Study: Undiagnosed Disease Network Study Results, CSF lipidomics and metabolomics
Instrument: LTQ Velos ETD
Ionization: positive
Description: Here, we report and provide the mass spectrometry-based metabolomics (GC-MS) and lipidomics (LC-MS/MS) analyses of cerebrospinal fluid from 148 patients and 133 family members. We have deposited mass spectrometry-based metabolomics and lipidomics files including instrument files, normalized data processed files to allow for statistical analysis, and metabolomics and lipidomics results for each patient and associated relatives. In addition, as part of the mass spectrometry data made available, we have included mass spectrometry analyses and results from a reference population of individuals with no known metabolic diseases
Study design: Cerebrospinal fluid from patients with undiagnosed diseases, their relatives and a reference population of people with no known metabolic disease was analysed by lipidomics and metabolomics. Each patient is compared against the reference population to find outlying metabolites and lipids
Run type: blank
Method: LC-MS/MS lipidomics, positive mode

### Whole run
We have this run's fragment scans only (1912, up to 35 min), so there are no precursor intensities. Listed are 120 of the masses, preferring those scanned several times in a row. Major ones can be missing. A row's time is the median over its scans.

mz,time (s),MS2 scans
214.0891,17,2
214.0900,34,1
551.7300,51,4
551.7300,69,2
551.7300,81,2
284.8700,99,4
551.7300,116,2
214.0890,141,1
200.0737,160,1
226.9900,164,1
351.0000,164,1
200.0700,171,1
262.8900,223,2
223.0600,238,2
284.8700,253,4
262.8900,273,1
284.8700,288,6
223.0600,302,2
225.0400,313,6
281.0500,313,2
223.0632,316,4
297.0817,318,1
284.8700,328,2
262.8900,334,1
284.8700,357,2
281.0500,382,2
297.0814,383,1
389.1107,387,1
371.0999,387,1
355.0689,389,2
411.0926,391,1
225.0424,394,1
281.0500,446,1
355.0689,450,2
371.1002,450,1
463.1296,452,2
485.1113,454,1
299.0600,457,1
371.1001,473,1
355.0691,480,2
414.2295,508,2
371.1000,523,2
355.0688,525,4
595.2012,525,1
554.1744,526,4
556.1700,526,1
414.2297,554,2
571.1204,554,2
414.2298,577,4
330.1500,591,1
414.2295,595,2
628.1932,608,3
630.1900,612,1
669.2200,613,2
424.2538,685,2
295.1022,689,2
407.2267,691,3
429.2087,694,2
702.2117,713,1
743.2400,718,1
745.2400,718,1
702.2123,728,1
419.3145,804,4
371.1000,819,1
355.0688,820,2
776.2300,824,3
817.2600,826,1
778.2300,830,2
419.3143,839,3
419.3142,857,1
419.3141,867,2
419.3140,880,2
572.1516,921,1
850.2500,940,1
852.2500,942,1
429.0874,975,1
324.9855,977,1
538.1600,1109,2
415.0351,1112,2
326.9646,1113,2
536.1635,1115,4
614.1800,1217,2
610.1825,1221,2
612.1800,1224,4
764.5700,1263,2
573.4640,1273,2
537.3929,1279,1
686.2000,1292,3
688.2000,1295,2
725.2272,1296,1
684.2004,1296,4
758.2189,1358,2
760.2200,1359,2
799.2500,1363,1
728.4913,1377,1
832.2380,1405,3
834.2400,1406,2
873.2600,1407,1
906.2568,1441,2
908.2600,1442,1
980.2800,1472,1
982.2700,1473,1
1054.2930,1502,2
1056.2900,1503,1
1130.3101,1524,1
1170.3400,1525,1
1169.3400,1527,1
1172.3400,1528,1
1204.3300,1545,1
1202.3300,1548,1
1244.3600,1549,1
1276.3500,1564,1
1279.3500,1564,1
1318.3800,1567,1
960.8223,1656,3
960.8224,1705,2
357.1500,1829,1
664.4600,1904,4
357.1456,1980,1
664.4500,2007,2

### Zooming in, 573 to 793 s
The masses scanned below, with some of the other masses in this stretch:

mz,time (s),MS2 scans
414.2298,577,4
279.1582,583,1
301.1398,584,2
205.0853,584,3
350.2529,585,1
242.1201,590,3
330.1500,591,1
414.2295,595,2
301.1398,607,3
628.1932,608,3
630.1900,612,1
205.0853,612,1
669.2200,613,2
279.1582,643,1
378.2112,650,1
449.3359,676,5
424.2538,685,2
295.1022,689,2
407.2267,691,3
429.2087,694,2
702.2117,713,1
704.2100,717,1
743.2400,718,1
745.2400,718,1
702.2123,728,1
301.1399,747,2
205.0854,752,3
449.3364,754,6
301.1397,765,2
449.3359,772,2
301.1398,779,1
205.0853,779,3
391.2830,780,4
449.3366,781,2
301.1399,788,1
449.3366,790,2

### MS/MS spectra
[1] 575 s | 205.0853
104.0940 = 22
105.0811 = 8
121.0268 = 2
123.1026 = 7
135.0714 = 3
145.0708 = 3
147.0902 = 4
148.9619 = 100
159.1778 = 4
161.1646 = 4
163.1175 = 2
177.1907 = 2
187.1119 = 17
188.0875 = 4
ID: Composition C12H13O3+; not identified further. This scan alone may not settle the call. Much of the strong signal is not assigned to this ion.

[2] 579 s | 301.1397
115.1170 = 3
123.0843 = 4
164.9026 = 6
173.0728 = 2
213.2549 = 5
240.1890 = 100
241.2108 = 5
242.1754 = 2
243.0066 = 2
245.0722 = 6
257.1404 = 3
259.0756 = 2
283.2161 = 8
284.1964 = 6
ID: Composition C16H22NaO4+; not identified further. Another ion of the same compound would help confirm this.

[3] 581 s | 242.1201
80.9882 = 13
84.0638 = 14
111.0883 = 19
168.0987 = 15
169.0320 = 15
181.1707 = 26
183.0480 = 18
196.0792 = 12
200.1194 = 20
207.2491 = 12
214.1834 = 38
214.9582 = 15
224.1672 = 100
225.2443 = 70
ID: Losses from the precursor: C2H6O to 196.0792, C3H9N to 183.0480. Formula: undetermined. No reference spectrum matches.

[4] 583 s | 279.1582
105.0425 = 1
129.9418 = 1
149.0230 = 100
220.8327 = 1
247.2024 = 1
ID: Likely formula C16H22O4 ([M+H]+, ion C16H23O4+).
Peaks:
  149.0230 C8H5O3+

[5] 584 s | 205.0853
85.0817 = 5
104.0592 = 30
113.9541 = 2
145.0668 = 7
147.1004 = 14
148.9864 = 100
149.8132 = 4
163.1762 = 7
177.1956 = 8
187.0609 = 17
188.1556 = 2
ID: Best ion formula, uncertain: C12H13O3+. This scan alone may not settle the call. Much of the strong signal is not assigned to this ion.

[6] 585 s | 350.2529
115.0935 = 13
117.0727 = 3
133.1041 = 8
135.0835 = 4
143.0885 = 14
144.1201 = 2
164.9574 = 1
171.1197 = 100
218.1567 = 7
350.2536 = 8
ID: Ranked ion formulas (unconfirmed): C21H36NOS+, score 0.61. The first would be C21H35NOS as [M+H]+. If C21H36NOS+: fragment formulas: 218.1567 C11H24NOS+, 171.1197 C10H19S+, 143.0885 C8H15S+, 133.1041 C7H17S+. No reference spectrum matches.

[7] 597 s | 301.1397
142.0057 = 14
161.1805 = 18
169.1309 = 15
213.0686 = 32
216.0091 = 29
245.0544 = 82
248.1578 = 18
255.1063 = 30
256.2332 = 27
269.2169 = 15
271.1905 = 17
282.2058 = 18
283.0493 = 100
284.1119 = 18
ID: Best ion formula, uncertain: C16H22NaO4+. Another ion of the same compound would help confirm this.

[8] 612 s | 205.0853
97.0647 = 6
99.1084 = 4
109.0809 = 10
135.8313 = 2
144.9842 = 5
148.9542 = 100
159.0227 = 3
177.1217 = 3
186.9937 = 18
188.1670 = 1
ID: Best ion formula, uncertain: C12H13O3+. This scan alone may not settle the call. Much of the strong signal is not assigned to this ion.

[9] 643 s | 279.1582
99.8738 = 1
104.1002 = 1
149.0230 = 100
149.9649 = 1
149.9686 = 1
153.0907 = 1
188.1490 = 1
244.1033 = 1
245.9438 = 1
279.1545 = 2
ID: Likely formula C16H22O4 ([M+H]+, ion C16H23O4+).
Ranked candidates for C16H22O4 [M+H]+:
  0.27 Diisobutyl phthalate, CC(C)COC(=O)c1ccccc1C(=O)OCC(C)C
  0.04 Dibutyl phthalate, CCCCOC(=O)c1ccccc1C(=O)OCCCC
  0.04 Octyl hydrogen phthalate, CCCCCCCCOC(=O)c1ccccc1C(=O)O
  0.65 something else
Peaks:
  149.0230 C8H5O3+

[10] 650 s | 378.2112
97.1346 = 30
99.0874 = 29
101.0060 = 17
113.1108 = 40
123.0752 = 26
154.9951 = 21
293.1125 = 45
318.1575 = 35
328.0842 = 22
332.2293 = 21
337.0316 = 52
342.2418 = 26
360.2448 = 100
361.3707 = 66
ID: Formula: undetermined. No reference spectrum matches.

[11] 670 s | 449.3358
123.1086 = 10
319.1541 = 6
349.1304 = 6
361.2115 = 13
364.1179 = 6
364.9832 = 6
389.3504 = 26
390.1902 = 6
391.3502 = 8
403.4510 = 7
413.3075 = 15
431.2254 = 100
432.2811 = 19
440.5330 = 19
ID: Best ion formula, uncertain: C26H45N2O4+. This scan alone may not settle the call. Much of the strong signal is not assigned to this ion.

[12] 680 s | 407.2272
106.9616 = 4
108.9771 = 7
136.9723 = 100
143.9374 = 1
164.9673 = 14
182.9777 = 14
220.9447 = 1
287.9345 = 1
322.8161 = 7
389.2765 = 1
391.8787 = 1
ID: Likely formula C20H38O4S2 ([M+H]+, ion C20H39O4S2+).
Ranked candidates for C20H38O4S2 [M+H]+:
  0.08 CCCCC(CC)COC(=O)CSSCC(=O)OCC(CC)CCCC
  0.05 CC(C)CCCCCOC(=O)CSSCC(=O)OCCCCCC(C)C
  0.04 CCCCCCCCCCCCCCCCOC(=O)CSSCC(=O)O (in silico)
  0.03 CC(C)CCC(C)COC(=O)CSSCC(=O)OCC(C)CCC(C)C
  0.03 CCCCC(CCC)OC(=O)CSSCC(=O)OC(CCC)CCCC
  0.77 something else
Peaks:
  106.9616 C2H3OS2+
  108.9771 C2H5OS2+
  136.9723 C3H5O2S2+
  164.9673 C4H5O3S2+
  182.9777 C4H7O4S2+

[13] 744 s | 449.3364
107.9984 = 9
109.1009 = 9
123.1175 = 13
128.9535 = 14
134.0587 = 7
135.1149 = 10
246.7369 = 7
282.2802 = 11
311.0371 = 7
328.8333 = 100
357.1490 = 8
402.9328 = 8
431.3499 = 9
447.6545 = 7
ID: Best ion formula, uncertain: C26H45N2O4+. This scan alone may not settle the call.

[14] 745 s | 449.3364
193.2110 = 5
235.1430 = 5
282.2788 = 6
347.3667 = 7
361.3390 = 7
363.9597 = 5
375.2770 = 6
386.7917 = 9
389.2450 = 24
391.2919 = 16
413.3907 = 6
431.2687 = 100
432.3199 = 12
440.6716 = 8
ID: Best ion formula, uncertain: C26H45N2O4+. This scan alone may not settle the call. Much of the strong signal is not assigned to this ion.

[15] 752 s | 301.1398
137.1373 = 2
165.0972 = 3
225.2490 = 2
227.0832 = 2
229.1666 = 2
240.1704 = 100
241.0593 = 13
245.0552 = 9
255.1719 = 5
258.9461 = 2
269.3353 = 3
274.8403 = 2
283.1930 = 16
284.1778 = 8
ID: Best ion formula, uncertain: C16H22NaO4+. This scan alone may not settle the call.

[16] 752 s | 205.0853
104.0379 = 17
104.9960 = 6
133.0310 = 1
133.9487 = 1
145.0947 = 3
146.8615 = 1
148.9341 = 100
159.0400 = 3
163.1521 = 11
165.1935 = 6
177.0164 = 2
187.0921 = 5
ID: Best ion formula, uncertain: C12H13O3+. This scan alone may not settle the call. Much of the strong signal is not assigned to this ion.

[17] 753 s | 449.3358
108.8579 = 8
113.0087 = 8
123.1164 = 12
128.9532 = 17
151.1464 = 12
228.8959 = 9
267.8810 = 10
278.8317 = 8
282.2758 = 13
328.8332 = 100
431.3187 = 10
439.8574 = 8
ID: Best ion formula, uncertain: C26H45N2O4+. This scan alone may not settle the call.

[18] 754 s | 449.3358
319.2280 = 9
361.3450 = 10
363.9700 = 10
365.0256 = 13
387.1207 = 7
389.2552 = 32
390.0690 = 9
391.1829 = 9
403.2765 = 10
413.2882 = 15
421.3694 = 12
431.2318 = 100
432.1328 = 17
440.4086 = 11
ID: Best ion formula, uncertain: C26H45N2O4+. This scan alone may not settle the call. Much of the strong signal is not assigned to this ion.

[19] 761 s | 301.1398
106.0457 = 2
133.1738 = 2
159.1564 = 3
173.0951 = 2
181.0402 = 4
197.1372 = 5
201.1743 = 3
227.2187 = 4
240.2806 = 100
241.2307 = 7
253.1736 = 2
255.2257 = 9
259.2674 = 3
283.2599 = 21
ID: Best ion formula, uncertain: C16H22NaO4+. This scan alone may not settle the call.

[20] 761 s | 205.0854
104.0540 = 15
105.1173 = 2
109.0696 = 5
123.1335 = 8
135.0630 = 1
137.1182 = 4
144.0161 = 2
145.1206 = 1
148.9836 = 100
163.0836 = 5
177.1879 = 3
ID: Best ion formula, uncertain: C12H13O3+. This scan alone may not settle the call. Much of the strong signal is not assigned to this ion.

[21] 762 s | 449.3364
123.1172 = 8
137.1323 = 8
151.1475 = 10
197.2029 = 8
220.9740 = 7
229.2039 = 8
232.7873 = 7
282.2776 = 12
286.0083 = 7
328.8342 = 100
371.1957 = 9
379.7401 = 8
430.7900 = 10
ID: Best ion formula, uncertain: C26H45N2O4+. This scan alone may not settle the call.

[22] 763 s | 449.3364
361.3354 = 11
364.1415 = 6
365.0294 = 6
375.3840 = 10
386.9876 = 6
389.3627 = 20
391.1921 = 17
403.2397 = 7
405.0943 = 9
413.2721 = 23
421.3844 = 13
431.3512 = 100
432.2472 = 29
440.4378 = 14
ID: Best ion formula, uncertain: C26H45N2O4+. This scan alone may not settle the call. Much of the strong signal is not assigned to this ion.

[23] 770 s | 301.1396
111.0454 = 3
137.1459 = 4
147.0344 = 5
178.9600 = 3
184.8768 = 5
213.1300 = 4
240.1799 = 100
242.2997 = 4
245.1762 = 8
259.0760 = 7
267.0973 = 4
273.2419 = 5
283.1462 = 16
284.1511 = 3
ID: Best ion formula, uncertain: C16H22NaO4+. This scan alone may not settle the call.

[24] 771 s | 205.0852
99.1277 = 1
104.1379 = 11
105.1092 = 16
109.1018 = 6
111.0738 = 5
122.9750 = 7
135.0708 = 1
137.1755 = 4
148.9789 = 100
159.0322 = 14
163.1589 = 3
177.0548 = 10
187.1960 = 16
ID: Best ion formula, uncertain: C12H13O3+. This scan alone may not settle the call. Much of the strong signal is not assigned to this ion.

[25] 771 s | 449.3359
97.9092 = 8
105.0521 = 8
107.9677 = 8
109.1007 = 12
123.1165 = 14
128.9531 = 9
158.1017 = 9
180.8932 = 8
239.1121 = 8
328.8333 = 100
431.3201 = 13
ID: Best ion formula, uncertain: C26H45N2O4+. This scan alone may not settle the call.

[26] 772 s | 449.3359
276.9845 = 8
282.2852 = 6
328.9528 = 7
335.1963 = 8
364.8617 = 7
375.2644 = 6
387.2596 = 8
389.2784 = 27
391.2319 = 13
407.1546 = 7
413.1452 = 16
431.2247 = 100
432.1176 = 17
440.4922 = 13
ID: Best ion formula, uncertain: C26H45N2O4+. This scan alone may not settle the call. Much of the strong signal is not assigned to this ion.

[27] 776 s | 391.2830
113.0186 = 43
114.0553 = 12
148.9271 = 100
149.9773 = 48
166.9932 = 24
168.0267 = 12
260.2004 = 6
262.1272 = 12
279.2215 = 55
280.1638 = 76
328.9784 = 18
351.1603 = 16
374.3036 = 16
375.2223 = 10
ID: Best ion formula, uncertain: C24H39O4+. This scan alone may not settle the call. Much of the strong signal is not assigned to this ion.

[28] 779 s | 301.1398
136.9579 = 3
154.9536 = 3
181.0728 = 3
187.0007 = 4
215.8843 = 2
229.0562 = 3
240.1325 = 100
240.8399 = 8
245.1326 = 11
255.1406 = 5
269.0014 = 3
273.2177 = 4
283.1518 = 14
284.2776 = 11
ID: Best ion formula, uncertain: C16H22NaO4+. This scan alone may not settle the call.

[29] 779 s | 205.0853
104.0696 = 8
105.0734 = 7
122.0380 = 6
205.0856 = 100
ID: Best ion formula, uncertain: C12H13O3+. This scan alone may not settle the call.

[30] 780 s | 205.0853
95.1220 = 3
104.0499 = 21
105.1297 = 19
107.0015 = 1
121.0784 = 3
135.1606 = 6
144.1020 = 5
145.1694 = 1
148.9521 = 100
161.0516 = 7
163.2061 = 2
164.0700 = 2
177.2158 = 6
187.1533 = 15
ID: Best ion formula, uncertain: C12H13O3+. This scan alone may not settle the call. Much of the strong signal is not assigned to this ion.

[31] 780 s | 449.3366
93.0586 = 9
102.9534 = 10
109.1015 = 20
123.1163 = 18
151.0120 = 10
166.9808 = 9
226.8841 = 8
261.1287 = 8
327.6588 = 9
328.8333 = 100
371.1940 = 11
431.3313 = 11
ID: Best ion formula, uncertain: C26H45N2O4+. This scan alone may not settle the call.

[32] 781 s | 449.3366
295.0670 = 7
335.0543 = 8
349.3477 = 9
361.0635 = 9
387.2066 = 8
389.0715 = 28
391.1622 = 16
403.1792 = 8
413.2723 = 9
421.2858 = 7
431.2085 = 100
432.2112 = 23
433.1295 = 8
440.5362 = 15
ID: Best ion formula, uncertain: C26H45N2O4+. This scan alone may not settle the call. Much of the strong signal is not assigned to this ion.

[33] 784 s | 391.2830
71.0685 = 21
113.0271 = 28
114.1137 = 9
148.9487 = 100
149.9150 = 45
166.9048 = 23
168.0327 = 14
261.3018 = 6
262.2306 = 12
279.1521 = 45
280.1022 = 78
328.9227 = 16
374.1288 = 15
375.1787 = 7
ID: Best ion formula, uncertain: C24H39O4+. This scan alone may not settle the call. Much of the strong signal is not assigned to this ion.

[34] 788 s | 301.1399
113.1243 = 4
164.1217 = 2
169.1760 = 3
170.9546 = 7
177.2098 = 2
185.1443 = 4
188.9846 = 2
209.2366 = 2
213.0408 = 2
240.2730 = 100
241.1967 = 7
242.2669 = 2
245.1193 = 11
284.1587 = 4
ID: Composition C16H22NaO4+; not identified further. Another ion of the same compound would help confirm this.

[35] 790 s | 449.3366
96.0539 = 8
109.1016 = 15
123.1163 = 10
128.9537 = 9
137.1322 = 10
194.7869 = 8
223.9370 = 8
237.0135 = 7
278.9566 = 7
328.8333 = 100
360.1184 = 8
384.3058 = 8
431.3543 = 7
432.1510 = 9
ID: Best ion formula, uncertain: C26H45N2O4+. This scan alone may not settle the call.

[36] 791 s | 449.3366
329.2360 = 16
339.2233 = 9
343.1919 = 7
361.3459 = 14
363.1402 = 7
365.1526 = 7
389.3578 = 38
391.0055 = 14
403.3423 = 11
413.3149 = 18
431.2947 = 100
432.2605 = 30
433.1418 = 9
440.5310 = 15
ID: Best ion formula, uncertain: C26H45N2O4+. This scan alone may not settle the call. Much of the strong signal is not assigned to this ion.

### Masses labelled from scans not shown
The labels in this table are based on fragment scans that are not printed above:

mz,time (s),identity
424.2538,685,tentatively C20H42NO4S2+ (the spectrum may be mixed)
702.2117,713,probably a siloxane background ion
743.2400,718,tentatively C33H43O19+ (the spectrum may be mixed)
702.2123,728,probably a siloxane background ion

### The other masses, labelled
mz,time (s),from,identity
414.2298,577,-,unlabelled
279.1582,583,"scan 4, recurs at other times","probably C16H22O4 [M+H]+ (perhaps background, or a peak's tail)"
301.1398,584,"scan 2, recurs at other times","probably C16H22NaO4+ (perhaps background, or a peak's tail)"
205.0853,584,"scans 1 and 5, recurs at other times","probably C12H13O3+ (the spectrum may be mixed) (perhaps background, or a peak's tail)"
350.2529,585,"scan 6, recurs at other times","unlabelled (perhaps background, or a peak's tail)"
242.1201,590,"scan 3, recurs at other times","unlabelled (perhaps background, or a peak's tail)"
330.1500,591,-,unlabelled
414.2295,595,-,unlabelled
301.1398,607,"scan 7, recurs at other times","tentatively C16H22NaO4+ (perhaps background, or a peak's tail)"
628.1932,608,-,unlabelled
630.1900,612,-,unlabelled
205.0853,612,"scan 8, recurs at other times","tentatively C12H13O3+ (the spectrum may be mixed) (perhaps background, or a peak's tail)"
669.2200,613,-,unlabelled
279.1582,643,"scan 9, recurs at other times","probably C16H22O4 [M+H]+ (perhaps background, or a peak's tail)"
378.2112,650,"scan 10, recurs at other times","unlabelled (perhaps background, or a peak's tail)"
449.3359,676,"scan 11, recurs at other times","tentatively C26H45N2O4+ (the spectrum may be mixed) (perhaps background, or a peak's tail)"
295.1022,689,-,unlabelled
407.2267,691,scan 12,probably C20H38O4S2 [M+H]+
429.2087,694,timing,probably [M+Na]+ of the molecule that gives 407.2267 (C20H38O4S2)
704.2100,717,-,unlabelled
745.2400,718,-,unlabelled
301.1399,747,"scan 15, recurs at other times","tentatively C16H22NaO4+ (perhaps background, or a peak's tail)"
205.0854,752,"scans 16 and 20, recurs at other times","tentatively C12H13O3+ (the spectrum may be mixed) (perhaps background, or a peak's tail)"
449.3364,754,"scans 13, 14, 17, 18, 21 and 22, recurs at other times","tentatively C26H45N2O4+ (perhaps background, or a peak's tail)"
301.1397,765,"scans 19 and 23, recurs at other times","tentatively C16H22NaO4+ (perhaps background, or a peak's tail)"
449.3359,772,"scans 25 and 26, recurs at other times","tentatively C26H45N2O4+ (perhaps background, or a peak's tail)"
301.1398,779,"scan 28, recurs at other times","tentatively C16H22NaO4+ (perhaps background, or a peak's tail)"
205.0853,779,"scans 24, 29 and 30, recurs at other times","tentatively C12H13O3+ (the spectrum may be mixed) (perhaps background, or a peak's tail)"
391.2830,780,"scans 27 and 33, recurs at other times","tentatively C24H39O4+ (the spectrum may be mixed) (perhaps background, or a peak's tail)"
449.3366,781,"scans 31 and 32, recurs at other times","tentatively C26H45N2O4+ (perhaps background, or a peak's tail)"
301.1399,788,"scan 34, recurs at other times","probably C16H22NaO4+ (perhaps background, or a peak's tail)"
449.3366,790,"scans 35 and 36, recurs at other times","tentatively C26H45N2O4+ (perhaps background, or a peak's tail)"

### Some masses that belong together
- At 691 s, 2 masses probably come from one molecule, C20H38O4S2: 407.2267 [M+H]+ and 429.2087 [M+Na]+.